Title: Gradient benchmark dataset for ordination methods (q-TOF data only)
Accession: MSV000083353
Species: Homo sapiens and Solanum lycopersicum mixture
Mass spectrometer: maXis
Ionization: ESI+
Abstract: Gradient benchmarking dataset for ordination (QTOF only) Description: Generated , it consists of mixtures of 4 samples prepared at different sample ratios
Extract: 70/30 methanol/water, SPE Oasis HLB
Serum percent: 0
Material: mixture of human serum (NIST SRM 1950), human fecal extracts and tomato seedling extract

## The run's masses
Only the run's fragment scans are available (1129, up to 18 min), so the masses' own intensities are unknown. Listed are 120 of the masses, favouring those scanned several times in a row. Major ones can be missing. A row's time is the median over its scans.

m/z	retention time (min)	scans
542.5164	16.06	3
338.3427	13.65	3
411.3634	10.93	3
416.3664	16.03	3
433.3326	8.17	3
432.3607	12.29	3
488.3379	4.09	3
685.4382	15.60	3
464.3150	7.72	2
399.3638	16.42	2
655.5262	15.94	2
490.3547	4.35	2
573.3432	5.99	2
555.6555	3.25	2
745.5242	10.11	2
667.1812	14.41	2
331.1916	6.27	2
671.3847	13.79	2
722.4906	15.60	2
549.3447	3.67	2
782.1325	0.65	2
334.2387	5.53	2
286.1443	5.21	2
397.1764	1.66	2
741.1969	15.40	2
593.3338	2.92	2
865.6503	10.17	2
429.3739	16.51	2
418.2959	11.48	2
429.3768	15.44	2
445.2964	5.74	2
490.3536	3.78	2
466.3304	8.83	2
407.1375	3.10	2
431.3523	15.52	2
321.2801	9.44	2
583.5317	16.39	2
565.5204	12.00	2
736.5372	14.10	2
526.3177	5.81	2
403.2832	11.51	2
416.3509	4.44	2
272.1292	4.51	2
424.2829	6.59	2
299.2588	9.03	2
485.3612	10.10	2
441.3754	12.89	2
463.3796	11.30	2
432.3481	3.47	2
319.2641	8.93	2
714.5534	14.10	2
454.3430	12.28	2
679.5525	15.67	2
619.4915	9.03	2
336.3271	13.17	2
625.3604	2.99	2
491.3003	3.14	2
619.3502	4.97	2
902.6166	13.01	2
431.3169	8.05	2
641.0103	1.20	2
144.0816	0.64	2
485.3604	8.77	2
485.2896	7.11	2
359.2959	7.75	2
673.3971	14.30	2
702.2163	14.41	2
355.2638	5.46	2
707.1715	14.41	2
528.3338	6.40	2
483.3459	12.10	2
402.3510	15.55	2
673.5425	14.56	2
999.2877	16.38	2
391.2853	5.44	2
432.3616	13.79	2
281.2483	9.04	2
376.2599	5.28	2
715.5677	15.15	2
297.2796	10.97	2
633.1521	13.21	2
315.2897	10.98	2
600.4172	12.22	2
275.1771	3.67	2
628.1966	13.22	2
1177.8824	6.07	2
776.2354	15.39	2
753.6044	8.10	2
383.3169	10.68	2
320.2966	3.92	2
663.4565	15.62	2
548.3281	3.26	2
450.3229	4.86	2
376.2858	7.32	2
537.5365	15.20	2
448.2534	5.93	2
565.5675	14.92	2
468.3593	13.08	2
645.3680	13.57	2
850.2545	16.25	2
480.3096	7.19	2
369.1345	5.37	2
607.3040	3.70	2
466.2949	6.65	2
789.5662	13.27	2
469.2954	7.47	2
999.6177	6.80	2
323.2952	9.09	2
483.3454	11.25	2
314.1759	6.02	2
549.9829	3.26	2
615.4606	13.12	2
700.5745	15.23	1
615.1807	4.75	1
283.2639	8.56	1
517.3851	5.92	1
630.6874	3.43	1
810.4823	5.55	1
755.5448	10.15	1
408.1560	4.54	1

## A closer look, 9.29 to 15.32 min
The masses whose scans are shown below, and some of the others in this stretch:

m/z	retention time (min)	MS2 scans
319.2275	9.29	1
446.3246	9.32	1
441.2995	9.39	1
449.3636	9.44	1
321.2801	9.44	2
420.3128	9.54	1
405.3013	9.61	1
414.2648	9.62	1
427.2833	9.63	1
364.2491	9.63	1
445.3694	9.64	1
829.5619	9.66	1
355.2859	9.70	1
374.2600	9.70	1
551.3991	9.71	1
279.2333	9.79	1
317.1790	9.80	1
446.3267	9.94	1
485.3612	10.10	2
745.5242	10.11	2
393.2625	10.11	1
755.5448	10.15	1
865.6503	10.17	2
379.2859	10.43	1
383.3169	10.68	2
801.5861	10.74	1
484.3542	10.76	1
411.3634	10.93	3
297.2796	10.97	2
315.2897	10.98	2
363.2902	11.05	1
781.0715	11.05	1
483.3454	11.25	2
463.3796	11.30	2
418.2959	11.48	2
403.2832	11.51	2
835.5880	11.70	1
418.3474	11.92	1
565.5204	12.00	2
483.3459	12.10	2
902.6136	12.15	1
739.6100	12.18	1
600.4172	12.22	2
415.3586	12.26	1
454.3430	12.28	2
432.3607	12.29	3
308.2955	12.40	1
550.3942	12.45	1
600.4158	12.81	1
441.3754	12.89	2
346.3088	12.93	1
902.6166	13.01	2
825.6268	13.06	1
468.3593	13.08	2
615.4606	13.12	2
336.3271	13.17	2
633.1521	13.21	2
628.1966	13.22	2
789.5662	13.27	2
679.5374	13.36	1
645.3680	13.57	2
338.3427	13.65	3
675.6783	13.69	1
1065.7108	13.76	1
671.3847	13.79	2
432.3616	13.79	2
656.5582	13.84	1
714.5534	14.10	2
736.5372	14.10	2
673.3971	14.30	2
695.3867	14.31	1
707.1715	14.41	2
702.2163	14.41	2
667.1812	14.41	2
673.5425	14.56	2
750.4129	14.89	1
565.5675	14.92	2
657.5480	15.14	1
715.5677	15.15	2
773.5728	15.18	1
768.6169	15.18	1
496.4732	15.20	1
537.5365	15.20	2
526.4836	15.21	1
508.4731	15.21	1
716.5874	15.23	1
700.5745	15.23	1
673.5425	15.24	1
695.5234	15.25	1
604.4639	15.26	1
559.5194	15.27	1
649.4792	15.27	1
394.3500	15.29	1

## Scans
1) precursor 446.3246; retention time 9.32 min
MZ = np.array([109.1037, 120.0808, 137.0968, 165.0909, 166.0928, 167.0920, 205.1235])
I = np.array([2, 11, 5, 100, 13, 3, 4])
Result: By mass alone: 137.0968 C9H13O+, 120.0808 C8H10N+. No formula scored well. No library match.

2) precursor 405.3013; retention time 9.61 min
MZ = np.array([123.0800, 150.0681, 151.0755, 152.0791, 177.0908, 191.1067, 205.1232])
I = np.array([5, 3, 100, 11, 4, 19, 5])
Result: [M+H]+ of C25H40O4; probably 11'-Carboxy-gamma-chromanol, Cc1c(O)cc2c(c1C)OC(C)(CCCC(C)CCCC(C)CCC(=O)O)CC2 or a near isomer. Estimated probability 0.71. Likely class: Prenol lipids.
Annotated peaks:
- 205.1232: C13H17O2+
- 191.1067: C12H15O2+
- 151.0755: C9H11O2+
- 123.0800: C8H11O+

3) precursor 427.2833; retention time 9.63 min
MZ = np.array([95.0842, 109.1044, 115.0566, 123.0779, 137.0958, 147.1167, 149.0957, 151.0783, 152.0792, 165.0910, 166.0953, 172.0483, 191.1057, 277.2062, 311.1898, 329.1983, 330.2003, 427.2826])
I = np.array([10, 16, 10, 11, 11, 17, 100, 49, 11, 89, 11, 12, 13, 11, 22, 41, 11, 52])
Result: Elutes with scan 2, and together they fit one molecule, C25H40O4, as [M+H]+ there and [M+Na]+ here. The ion is then C25H40NaO4+.
Annotated peaks:
- 191.1057: C12H15O2+
- 165.0910: C10H13O2+
- 149.0957: C10H13O+
- 147.1167: C11H15+
- 137.0958: C9H13O+
- 123.0779: C6H12NaO+

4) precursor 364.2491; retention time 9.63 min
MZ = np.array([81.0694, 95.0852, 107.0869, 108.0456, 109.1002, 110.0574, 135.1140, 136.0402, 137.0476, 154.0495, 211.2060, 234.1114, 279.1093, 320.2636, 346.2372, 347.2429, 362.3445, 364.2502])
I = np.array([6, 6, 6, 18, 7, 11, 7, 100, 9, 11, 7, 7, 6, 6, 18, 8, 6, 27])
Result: [M+H]+ of C21H33NO4; probably 2-hydroxy-5-(tetradecanoylamino)benzoic acid, CCCCCCCCCCCCCC(=O)Nc1ccc(O)c(C(=O)O)c1 or a near isomer. Estimated probability 0.81. Likely class: Benzene and substituted derivatives.
Annotated peaks:
- 364.2502: C21H34NO4+ (precursor)
- 346.2372: C21H32NO3+ loss of H2O
- 234.1114: C13H16NO3+
- 211.2060: C14H27O+
- 154.0495: C7H8NO3+
- 136.0402: C7H6NO2+
- 109.1002: C8H13+
- 95.0852: C7H11+
- 81.0694: C6H9+

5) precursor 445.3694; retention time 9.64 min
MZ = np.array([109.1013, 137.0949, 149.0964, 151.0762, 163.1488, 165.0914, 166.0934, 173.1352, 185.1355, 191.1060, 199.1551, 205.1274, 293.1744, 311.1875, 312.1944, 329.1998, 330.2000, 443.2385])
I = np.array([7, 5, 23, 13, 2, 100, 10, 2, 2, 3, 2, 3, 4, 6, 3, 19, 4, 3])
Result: The ion is C29H49O3+. Estimated probability 0.98. Likely class: Prenol lipids. This scan alone may not settle the call.
Annotated peaks:
- 165.0914: C10H13O2+
- 151.0762: C9H11O2+
- 149.0964: C10H13O+
- 109.1013: C8H13+

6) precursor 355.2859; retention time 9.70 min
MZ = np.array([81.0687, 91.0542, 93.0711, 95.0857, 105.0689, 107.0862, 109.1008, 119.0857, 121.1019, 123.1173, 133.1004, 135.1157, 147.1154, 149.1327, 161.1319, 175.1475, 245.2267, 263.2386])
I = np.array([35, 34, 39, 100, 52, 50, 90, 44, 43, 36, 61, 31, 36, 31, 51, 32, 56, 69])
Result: Likely formula C21H38O4 ([M+H]+, ion C21H39O4+). Estimated probability 0.92.
Annotated peaks:
- 263.2386: C18H31O+ loss of C3H8O3
- 245.2267: C18H29+
- 175.1475: C13H19+
- 161.1319: C12H17+
- 149.1327: C11H17+
- 133.1004: C10H13+
- 123.1173: C9H15+
- 121.1019: C9H13+
- 119.0857: C9H11+
- 109.1008: C8H13+
- 107.0862: C8H11+
- 105.0689: C8H9+
- 95.0857: C7H11+
- 91.0542: C7H7+

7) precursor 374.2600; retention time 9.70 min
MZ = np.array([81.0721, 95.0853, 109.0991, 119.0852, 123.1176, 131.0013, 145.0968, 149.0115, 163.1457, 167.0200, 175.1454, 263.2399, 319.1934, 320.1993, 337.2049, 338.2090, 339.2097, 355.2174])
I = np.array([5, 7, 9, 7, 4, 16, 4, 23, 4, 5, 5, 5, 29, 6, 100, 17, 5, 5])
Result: By mass alone: 119.0852 C9H11+, 95.0853 C7H11+. No formula scored well. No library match.

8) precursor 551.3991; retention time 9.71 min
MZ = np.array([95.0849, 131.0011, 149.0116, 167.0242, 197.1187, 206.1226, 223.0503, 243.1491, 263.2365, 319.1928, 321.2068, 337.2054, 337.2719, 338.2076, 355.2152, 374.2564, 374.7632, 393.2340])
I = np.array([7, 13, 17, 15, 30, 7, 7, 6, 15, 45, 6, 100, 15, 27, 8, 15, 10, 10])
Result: By mass alone: 95.0849 C7H11+. No formula scored well. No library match.

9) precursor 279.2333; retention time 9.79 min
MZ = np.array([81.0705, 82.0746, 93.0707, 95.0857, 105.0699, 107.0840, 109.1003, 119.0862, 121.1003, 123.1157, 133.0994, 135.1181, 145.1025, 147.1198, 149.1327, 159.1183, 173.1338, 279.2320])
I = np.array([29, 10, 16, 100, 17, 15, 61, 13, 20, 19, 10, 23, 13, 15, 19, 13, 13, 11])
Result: Likely the lipid FA 18:3 (C18H30O2, [M+H]+). Estimated probability 0.79.
Annotated peaks:
- 279.2320: C18H31O2+ (precursor)
- 149.1327: C11H17+
- 121.1003: C9H13+
- 119.0862: C9H11+
- 109.1003: C8H13+
- 105.0699: C8H9+
- 95.0857: C7H11+
- 93.0707: C7H9+
- 81.0705: C6H9+

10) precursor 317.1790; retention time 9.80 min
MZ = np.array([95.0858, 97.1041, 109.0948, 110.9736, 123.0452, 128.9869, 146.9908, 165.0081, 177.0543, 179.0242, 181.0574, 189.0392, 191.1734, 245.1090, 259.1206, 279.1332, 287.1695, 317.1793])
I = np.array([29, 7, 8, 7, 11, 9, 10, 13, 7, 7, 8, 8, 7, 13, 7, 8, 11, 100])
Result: By mass alone: 95.0858 C7H11+. No formula scored well. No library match.

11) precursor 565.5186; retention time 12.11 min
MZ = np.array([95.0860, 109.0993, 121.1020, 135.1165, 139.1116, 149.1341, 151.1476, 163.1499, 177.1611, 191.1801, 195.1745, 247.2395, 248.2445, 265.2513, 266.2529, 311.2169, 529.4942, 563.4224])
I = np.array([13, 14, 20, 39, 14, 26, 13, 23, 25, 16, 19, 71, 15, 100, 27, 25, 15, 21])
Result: Neutral losses: 2 H2O to 529.4942. By mass alone: 151.1476 C11H19+, 135.1165 C10H15+, 121.1020 C9H13+, 95.0860 C7H11+. No formula scored well. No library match.

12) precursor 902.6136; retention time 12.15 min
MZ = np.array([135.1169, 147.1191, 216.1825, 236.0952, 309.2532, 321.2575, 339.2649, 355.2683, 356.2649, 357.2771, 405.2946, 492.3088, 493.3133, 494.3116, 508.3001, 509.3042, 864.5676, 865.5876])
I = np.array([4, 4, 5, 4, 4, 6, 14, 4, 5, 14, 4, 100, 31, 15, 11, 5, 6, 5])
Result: Best ion formula, uncertain: C48H89NO12P+. Estimated probability 0.54.
Annotated peaks:
- 508.3001: C28H44O8+•
- 494.3116: C27H44NO7+
- 357.2771: C24H37O2+
- 339.2649: C17H40O4P+
- 135.1169: C10H15+

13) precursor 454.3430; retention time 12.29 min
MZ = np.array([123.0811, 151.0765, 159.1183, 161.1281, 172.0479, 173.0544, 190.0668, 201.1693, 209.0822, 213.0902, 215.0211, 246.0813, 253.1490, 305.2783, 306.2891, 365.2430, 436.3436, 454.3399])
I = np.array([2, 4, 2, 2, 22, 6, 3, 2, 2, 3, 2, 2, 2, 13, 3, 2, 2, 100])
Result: By mass alone: 151.0765 C9H11O2+, 123.0811 C8H11O+. No formula scored well. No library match.

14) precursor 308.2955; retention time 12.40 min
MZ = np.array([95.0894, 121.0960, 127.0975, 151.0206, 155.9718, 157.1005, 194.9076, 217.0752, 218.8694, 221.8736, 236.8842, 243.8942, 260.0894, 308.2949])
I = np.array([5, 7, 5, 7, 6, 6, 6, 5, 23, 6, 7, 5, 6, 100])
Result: No formula scored well. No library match.

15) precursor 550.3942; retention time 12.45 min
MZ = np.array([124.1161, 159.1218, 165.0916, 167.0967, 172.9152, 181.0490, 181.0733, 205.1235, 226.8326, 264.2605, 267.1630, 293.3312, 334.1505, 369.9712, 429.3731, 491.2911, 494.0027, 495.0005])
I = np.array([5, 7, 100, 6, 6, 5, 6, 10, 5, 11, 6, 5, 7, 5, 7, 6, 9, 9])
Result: Best ion formula, uncertain: C32H56NO4S+. Estimated probability 0.52.
Annotated peaks:
- 429.3731: C29H49O2+
- 267.1630: C12H27O4S+
- 205.1235: C13H17O2+
- 181.0490: C9H9O4+
- 165.0916: C10H13O2+

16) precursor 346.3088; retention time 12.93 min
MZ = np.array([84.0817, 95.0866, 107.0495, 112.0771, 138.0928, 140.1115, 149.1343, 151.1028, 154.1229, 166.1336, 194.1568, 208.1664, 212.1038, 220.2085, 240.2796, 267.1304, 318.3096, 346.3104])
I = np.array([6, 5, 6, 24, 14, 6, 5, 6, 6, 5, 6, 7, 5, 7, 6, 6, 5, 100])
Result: Best ion formula, uncertain: C23H40NO+. This scan alone may not settle the call.

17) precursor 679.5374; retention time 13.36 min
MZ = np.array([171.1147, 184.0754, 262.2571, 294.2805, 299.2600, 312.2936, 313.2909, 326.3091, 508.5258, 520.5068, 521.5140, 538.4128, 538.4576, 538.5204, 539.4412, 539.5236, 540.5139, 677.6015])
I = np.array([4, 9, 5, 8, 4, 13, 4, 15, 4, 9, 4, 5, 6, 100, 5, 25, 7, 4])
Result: The ion is C36H76N2O7P+. Estimated probability 0.91. Likely class: Organic phosphoric acids and derivatives. This scan alone may not settle the call.
Annotated peaks:
- 539.4412: C29H64O6P+
- 538.5204: C34H68NO3+
- 538.4576: C29H65NO5P+
- 520.5068: C34H66NO2+
- 294.2805: C19H36NO+
- 184.0754: C12H10NO+

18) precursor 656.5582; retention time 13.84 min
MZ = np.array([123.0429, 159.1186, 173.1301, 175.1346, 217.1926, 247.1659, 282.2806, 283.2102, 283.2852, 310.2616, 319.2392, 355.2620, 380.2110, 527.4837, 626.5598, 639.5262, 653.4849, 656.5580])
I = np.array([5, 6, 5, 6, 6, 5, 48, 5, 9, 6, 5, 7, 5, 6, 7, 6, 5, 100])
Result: Best ion formula, uncertain: C42H74NO4+. This scan alone may not settle the call. Estimated probability 0.83.
Annotated peaks:
- 656.5580: C42H74NO4+ (precursor)
- 527.4837: C36H63O2+
- 355.2620: C24H35O2+
- 282.2806: C18H36NO+
- 175.1346: C12H17N+•

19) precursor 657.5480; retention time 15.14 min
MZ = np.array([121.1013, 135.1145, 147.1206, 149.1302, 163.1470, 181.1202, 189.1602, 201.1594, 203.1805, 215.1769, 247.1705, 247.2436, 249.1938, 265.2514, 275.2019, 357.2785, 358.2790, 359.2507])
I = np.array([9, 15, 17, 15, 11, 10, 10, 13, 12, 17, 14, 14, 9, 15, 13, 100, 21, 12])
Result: The ion is C42H73O5+. This scan alone may not settle the call. Estimated probability 0.90.
Annotated peaks:
- 357.2785: C24H37O2+
- 275.2019: C18H27O2+
- 265.2514: C18H33O+
- 247.2436: C18H31+
- 247.1705: C16H23O2+
- 203.1805: C15H23+
- 121.1013: C9H13+
Chance of each structure for C42H72O5 [M+H]+:
- CCCCCCCCC=CCCCCCCCC(=O)OC1CCC2(C)C(CCC3C2CC(O)C2(C)C(C(C)CCC(=O)O)CCC32)C1: 0.16
- CCCCCCCCC=CCCCCCCCC(=O)OC1CCC2(C)C(C1)CC(O)C1C2CCC2(C)C(C(C)CCC(=O)O)CCC12 (in silico): 0.09
- CCCCCCCCC=CCCCCCCCC(=O)OC1CC2CC(O)CCC2(C)C2CCC3(C)C(C(C)CCC(=O)O)CCC3C12: 0.05
- none of these: 0.70

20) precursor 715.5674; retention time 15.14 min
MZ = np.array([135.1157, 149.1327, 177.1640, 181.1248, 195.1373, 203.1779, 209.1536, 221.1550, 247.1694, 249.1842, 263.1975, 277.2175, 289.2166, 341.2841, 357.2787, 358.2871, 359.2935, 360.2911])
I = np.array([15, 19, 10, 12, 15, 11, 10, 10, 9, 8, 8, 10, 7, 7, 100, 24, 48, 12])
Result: Best ion formula, uncertain: C48H75O4+. This ion alone may not settle the call. Estimated probability 0.58.
Annotated peaks:
- 359.2935: C24H39O2+
- 358.2871: C24H38O2+•
- 357.2787: C24H37O2+
- 341.2841: C24H37O+
- 289.2166: C19H29O2+
- 277.2175: C18H29O2+
- 249.1842: C16H25O2+
- 247.1694: C16H23O2+
- 221.1550: C14H21O2+
- 209.1536: C13H21O2+
- 195.1373: C12H19O2+
- 177.1640: C13H21+
- 149.1327: C11H17+

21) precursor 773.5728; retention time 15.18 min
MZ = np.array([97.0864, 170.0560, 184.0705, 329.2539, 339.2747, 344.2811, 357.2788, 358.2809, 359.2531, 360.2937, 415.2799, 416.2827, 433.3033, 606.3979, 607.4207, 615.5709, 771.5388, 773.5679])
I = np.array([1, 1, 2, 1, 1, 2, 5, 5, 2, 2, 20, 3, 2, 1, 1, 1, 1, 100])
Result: Likely formula C48H78O6 ([M+Na]+, ion C48H78NaO6+). This ion alone may not settle the call. Estimated probability 0.71.
Annotated peaks:
- 773.5679: C48H78NaO6+ (precursor)
- 415.2799: C24H40NaO4+

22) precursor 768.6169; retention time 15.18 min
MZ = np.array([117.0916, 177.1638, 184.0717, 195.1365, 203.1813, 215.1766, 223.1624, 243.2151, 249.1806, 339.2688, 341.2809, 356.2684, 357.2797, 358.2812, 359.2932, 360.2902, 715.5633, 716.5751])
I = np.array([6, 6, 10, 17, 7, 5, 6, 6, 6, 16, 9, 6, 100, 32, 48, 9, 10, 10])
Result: Elutes with scan 21, and together they fit one molecule, C48H78O6, as [M+Na]+ there and [M+NH4]+ here. The ion is then C48H82NO6+.
Annotated peaks:
- 715.5633: C48H75O4+ loss of 2 H2O + NH3
- 360.2902: C23H38NO2+
- 359.2932: C24H39O2+
- 357.2797: C24H37O2+
- 339.2688: C24H35O+
- 177.1638: C13H21+
- 117.0916: C6H13O2+
Chance of each structure for C48H78O6 [M+NH4]+:
- CC(CCC(=O)O)C1CCC2C3CCC4CC(OC(=O)CCC(C)C5CCC6C7C(O)CC8CC(O)CCC8(C)C7CCC56C)CCC4(C)C3CCC12C: 0.15
- CC(CCC(=O)OC1CCC2(C)C(C1)CC(O)C1C2CC(O)C2(C)C(C(C)CCC(=O)O)CCC12)C1CCC2C3CCC4CCCCC4(C)C3CCC12C: 0.09
- CC(CCC(=O)OC(=O)CCC(C)C1CCC2C3C(O)CC4CC(O)CCC4(C)C3CC(O)C12C)C1CCC2C3CCC4CCCCC4(C)C3CCC12C: 0.06
- CC(CCC(=O)OC1CCC2(C)C(CCC3C2CC(O)C2(C)C(C(C)CCC(=O)O)CCC32)C1)C1CCC2C3CCC4CC(O)CCC4(C)C3CCC12C: 0.06
- CC(CCC(=O)O)C1CCC2C3CCC4CC(OC(=O)CCC(C)C5CCC6C7CC(O)C8CC(O)CCC8(C)C7CCC56C)CCC4(C)C3CCC12C: 0.06
- none of these: 0.58

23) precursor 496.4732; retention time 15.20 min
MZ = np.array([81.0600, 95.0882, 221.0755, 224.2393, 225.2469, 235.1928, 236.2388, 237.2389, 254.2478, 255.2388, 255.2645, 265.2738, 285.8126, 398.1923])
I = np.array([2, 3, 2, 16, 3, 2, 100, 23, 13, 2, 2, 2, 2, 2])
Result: Likely the lipid Cer 31:1;O2 (C31H61NO3, [M+H]+). Estimated probability 0.77.
Annotated peaks:
- 254.2478: C16H32NO+
- 236.2388: C16H30N+

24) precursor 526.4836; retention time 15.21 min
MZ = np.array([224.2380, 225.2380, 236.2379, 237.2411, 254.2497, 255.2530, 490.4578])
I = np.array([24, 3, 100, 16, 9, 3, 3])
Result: Best ion formula, uncertain: C32H64NO4+. Estimated probability 0.82.
Annotated peaks:
- 236.2379: C16H30N+
- 224.2380: C15H30N+

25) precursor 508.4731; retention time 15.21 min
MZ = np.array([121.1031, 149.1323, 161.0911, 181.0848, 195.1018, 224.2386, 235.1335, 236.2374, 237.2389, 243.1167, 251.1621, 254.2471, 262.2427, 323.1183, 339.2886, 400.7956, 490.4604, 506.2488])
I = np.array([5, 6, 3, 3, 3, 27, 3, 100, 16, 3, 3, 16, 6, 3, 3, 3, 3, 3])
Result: Likely the lipid Cer 32:2;O2 (C32H61NO3, [M+H]+). Estimated probability 0.85.
Annotated peaks:
- 254.2471: C16H32NO+
- 236.2374: C16H30N+
- 224.2386: C15H30N+
- 149.1323: C11H17+

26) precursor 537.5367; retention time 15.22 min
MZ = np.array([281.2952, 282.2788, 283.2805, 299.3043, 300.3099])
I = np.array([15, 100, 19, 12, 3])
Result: Tentatively N-[2-(hexadecanoylamino)ethyl]hexadecanamide, CCCCCCCCCCCCCCCC(=O)NCCNC(=O)CCCCCCCCCCCCCCC or a related isomer (C34H68N2O2, [M+H]+). Estimated probability 0.51. Likely class: Fatty Acyls.
Annotated peaks:
- 299.3043: C18H39N2O+
- 282.2788: C18H36NO+
- 281.2952: C18H37N2+
Chance of each structure for C34H68N2O2 [M+H]+:
- N-[2-(hexadecanoylamino)ethyl]hexadecanamide, CCCCCCCCCCCCCCCC(=O)NCCNC(=O)CCCCCCCCCCCCCCC: 0.50
- none of these: 0.50

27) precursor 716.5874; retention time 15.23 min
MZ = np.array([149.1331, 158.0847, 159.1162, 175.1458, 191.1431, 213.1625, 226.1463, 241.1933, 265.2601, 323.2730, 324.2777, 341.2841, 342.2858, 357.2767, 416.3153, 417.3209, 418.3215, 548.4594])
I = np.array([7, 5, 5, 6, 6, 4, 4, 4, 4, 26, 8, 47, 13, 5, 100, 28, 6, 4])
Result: Likely formula C44H77NO6 ([M+H]+, ion C44H78NO6+). Estimated probability 0.87. Likely class: Steroids and steroid derivatives.
Annotated peaks:
- 416.3153: C26H42NO3+
- 341.2841: C24H37O+
- 323.2730: C24H35+
- 191.1431: C13H19O+
- 159.1162: C12H15+
- 149.1331: C11H17+
Chance of each structure for C44H77NO6 [M+H]+:
- CCCCCCC(O)CCCCCCCCCCC(=O)OC1CCC2(C)C(CCC3C2CCC2(C)C(C(C)CCC(=O)NCC(=O)O)CCC32)C1 (in silico): 0.17
- none of these: 0.83

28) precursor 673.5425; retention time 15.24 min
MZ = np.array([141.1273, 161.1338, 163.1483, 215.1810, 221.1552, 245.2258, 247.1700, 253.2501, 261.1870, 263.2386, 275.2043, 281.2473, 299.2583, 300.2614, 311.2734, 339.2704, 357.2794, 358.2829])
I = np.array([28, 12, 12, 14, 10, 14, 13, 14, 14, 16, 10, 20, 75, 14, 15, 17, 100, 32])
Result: Tentatively CCCCCCCCC=CCCCCCCCC(=O)OC1CCC2(C)C(C1)CC(O)C1C2CC(O)C2(C)C(C(C)CCC(=O)O)CCC12 or a related isomer (C42H72O6, [M+H]+). Estimated probability 0.58.
Annotated peaks:
- 357.2794: C24H37O2+
- 339.2704: C24H35O+
- 311.2734: C23H35+
- 299.2583: C18H35O3+
- 281.2473: C18H33O2+
- 263.2386: C18H31O+
- 247.1700: C16H23O2+
- 245.2258: C18H29+
- 221.1552: C14H21O2+
- 215.1810: C16H23+
- 163.1483: C12H19+
- 141.1273: C9H17O+

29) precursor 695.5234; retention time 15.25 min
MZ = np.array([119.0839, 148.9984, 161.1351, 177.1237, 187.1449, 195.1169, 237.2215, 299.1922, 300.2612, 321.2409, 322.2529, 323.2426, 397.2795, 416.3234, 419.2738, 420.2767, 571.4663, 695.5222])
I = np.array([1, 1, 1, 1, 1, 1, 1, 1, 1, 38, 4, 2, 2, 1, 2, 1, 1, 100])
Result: Appears at about the same time as scan 28, and together they fit one molecule, C42H72O6, as [M+H]+ there and [M+Na]+ here. Tentatively CCCCCCCCC=CCCCCCCCC(=O)OC1CCC2(C)C(C1)CC(O)C1C2CC(O)C2(C)C(C(C)CCC(=O)O)CCC12 or a related isomer (C42H72O6, [M+Na]+). This ion alone may not settle the call. Estimated probability 0.55.

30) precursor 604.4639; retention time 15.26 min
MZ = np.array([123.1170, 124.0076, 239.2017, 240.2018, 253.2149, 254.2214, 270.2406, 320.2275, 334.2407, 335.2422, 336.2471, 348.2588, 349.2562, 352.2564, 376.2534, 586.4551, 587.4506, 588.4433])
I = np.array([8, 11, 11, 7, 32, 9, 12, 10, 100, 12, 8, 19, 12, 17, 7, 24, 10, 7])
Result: Best ion formula, uncertain: C33H66NO6S+. Estimated probability 0.80. Likely class: Fatty Acyls.
Annotated peaks:
- 376.2534: C19H38NO4S+
- 348.2588: C18H38NO3S+
- 334.2407: C17H36NO3S+
- 320.2275: C16H34NO3S+
- 253.2149: C16H29O2+
- 239.2017: C15H27O2+
- 123.1170: C9H15+

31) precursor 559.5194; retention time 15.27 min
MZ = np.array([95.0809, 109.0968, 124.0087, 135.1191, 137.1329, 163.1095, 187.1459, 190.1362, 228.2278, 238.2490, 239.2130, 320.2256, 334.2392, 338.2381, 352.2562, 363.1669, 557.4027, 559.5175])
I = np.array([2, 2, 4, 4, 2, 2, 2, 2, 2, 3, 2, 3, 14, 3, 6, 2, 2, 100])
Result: Elutes with scan 26, and together they fit one molecule, C34H68N2O2, as [M+H]+ there and [M+Na]+ here. So this ion is probably C34H68N2NaO2+.

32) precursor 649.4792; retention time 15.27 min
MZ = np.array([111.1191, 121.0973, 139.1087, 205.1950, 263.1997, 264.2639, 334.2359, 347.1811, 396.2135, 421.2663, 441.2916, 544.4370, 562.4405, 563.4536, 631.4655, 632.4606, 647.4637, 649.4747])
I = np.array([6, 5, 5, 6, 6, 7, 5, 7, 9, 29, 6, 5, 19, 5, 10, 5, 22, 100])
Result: Neutral losses: H2O to 631.4655. By mass alone: 121.0973 C4H13N2O2+. No formula scored well. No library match.

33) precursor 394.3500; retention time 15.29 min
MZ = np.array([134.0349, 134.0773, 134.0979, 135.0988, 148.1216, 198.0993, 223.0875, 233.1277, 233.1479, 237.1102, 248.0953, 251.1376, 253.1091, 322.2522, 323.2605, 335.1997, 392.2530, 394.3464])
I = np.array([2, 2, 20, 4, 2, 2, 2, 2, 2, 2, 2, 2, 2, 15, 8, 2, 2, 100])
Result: The ion is C28H44N+. This scan alone may not settle the call.

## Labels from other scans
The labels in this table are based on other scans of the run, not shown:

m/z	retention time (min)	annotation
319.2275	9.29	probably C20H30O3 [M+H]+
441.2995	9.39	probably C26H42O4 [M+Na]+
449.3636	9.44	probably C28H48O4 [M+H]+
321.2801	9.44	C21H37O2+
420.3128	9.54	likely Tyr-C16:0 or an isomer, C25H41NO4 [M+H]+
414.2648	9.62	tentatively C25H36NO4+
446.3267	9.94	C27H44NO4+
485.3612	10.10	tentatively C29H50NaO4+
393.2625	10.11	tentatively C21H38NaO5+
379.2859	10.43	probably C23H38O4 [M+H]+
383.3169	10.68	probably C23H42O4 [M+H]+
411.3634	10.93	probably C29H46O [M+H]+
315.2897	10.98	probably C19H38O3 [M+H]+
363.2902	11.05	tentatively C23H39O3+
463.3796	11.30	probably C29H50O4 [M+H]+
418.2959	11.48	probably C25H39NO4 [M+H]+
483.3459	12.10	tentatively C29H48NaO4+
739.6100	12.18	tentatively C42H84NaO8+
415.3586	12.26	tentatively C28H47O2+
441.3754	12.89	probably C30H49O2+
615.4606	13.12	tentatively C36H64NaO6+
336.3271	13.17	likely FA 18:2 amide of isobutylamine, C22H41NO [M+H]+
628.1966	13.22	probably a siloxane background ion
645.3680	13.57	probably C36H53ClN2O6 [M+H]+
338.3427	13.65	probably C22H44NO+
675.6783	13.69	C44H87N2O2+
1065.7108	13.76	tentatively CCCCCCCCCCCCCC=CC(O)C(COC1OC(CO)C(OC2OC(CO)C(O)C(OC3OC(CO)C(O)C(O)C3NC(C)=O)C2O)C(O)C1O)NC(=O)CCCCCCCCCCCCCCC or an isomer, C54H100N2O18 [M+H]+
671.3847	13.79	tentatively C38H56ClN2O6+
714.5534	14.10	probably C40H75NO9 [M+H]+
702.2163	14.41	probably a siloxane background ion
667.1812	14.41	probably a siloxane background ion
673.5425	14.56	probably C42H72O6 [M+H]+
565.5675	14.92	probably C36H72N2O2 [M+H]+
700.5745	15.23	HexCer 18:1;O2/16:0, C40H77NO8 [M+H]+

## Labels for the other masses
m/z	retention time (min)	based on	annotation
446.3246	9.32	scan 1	not assigned
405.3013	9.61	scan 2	likely 11'-Carboxy-gamma-chromanol or an isomer, C25H40O4 [M+H]+
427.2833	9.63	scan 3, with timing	probably [M+Na]+ of the molecule that gives 405.3013 (likely 11'-Carboxy-gamma-chromanol or an isomer)
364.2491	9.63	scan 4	likely 2-hydroxy-5-(tetradecanoylamino)benzoic acid or an isomer, C21H33NO4 [M+H]+
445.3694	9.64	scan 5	probably C29H49O3+
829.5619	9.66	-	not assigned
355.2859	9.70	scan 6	probably C21H38O4 [M+H]+
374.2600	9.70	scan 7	not assigned
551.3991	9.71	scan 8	not assigned
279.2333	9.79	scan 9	likely FA 18:3, C18H30O2 [M+H]+
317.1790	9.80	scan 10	not assigned
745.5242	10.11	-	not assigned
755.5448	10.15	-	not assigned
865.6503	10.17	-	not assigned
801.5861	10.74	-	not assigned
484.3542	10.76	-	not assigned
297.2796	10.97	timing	probably [M+H-H2O]+ of the molecule that gives 315.2897 (C19H38O3)
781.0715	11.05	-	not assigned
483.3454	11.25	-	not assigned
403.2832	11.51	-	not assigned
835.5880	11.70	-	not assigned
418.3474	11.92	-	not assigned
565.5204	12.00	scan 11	not assigned
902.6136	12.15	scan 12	tentatively C48H89NO12P+
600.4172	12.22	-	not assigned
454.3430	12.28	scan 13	not assigned
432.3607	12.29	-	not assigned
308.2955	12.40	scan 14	not assigned
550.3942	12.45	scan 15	tentatively C32H56NO4S+
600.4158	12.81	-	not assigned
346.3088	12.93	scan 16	tentatively C23H40NO+
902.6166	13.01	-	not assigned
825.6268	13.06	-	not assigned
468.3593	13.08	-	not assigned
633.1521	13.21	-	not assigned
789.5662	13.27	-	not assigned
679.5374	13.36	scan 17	probably C36H76N2O7P+
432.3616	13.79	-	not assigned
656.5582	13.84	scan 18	tentatively C42H74NO4+
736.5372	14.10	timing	probably [M+Na]+ of the molecule that gives 714.5534 (C40H75NO9)
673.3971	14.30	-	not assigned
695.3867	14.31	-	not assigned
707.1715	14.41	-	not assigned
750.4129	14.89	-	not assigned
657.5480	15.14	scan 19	probably C42H73O5+
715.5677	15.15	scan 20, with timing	probably [M+H-2H2O]+ of the molecule that gives 768.6169 (C48H78O6)
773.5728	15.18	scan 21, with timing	probably [M+Na]+ of the molecule that gives 768.6169 (C48H78O6)
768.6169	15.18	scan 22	probably C48H78O6 [M+NH4]+
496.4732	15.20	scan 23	likely Cer 31:1;O2, C31H61NO3 [M+H]+
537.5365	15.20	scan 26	tentatively N-[2-(hexadecanoylamino)ethyl]hexadecanamide or an isomer, C34H68N2O2 [M+H]+, usually a lab contaminant
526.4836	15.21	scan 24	tentatively C32H64NO4+
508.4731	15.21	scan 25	likely Cer 32:2;O2, C32H61NO3 [M+H]+
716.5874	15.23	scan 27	probably C44H77NO6 [M+H]+
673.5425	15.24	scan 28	tentatively CCCCCCCCC=CCCCCCCCC(=O)OC1CCC2(C)C(C1)CC(O)C1C2CC(O)C2(C)C(C(C)CCC(=O)O)CCC12 or an isomer, C42H72O6 [M+H]+
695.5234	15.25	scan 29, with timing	probably [M+Na]+ of the molecule that gives 673.5425 (C42H72O6)
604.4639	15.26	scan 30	tentatively C33H66NO6S+
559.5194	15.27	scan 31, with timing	probably [M+Na]+ of the molecule that gives 537.5365 (tentatively N-[2-(hexadecanoylamino)ethyl]hexadecanamide or an isomer), usually a lab contaminant
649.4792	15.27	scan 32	not assigned
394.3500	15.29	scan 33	probably C28H44N+

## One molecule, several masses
- At 9.61 min, 2 masses probably come from one molecule, likely 11'-Carboxy-gamma-chromanol or an isomer (C25H40O4): 405.3013 [M+H]+ and 427.2833 [M+Na]+.
- At 10.98 min, 2 masses probably come from one molecule, C19H38O3: 315.2897 [M+H]+ and 297.2796 [M+H-H2O]+.
- At 14.10 min, 2 masses probably come from one molecule, C40H75NO9: 714.5534 [M+H]+ and 736.5372 [M+Na]+.
- At 15.18 min, 3 masses probably come from one molecule, C48H78O6: 768.6169 [M+NH4]+, 773.5728 [M+Na]+ and 715.5677 [M+H-2H2O]+.
- At 15.20 min, 2 masses probably come from one molecule, tentatively N-[2-(hexadecanoylamino)ethyl]hexadecanamide or an isomer (C34H68N2O2), usually a lab contaminant: 537.5365 [M+H]+ and 559.5194 [M+Na]+.
- At 15.24 min, 2 masses probably come from one molecule, tentatively CCCCCCCCC=CCCCCCCCC(=O)OC1CCC2(C)C(C1)CC(O)C1C2CC(O)C2(C)C(C(C)CCC(=O)O)CCC12 or an isomer (C42H72O6): 673.5425 [M+H]+ and 695.5234 [M+Na]+.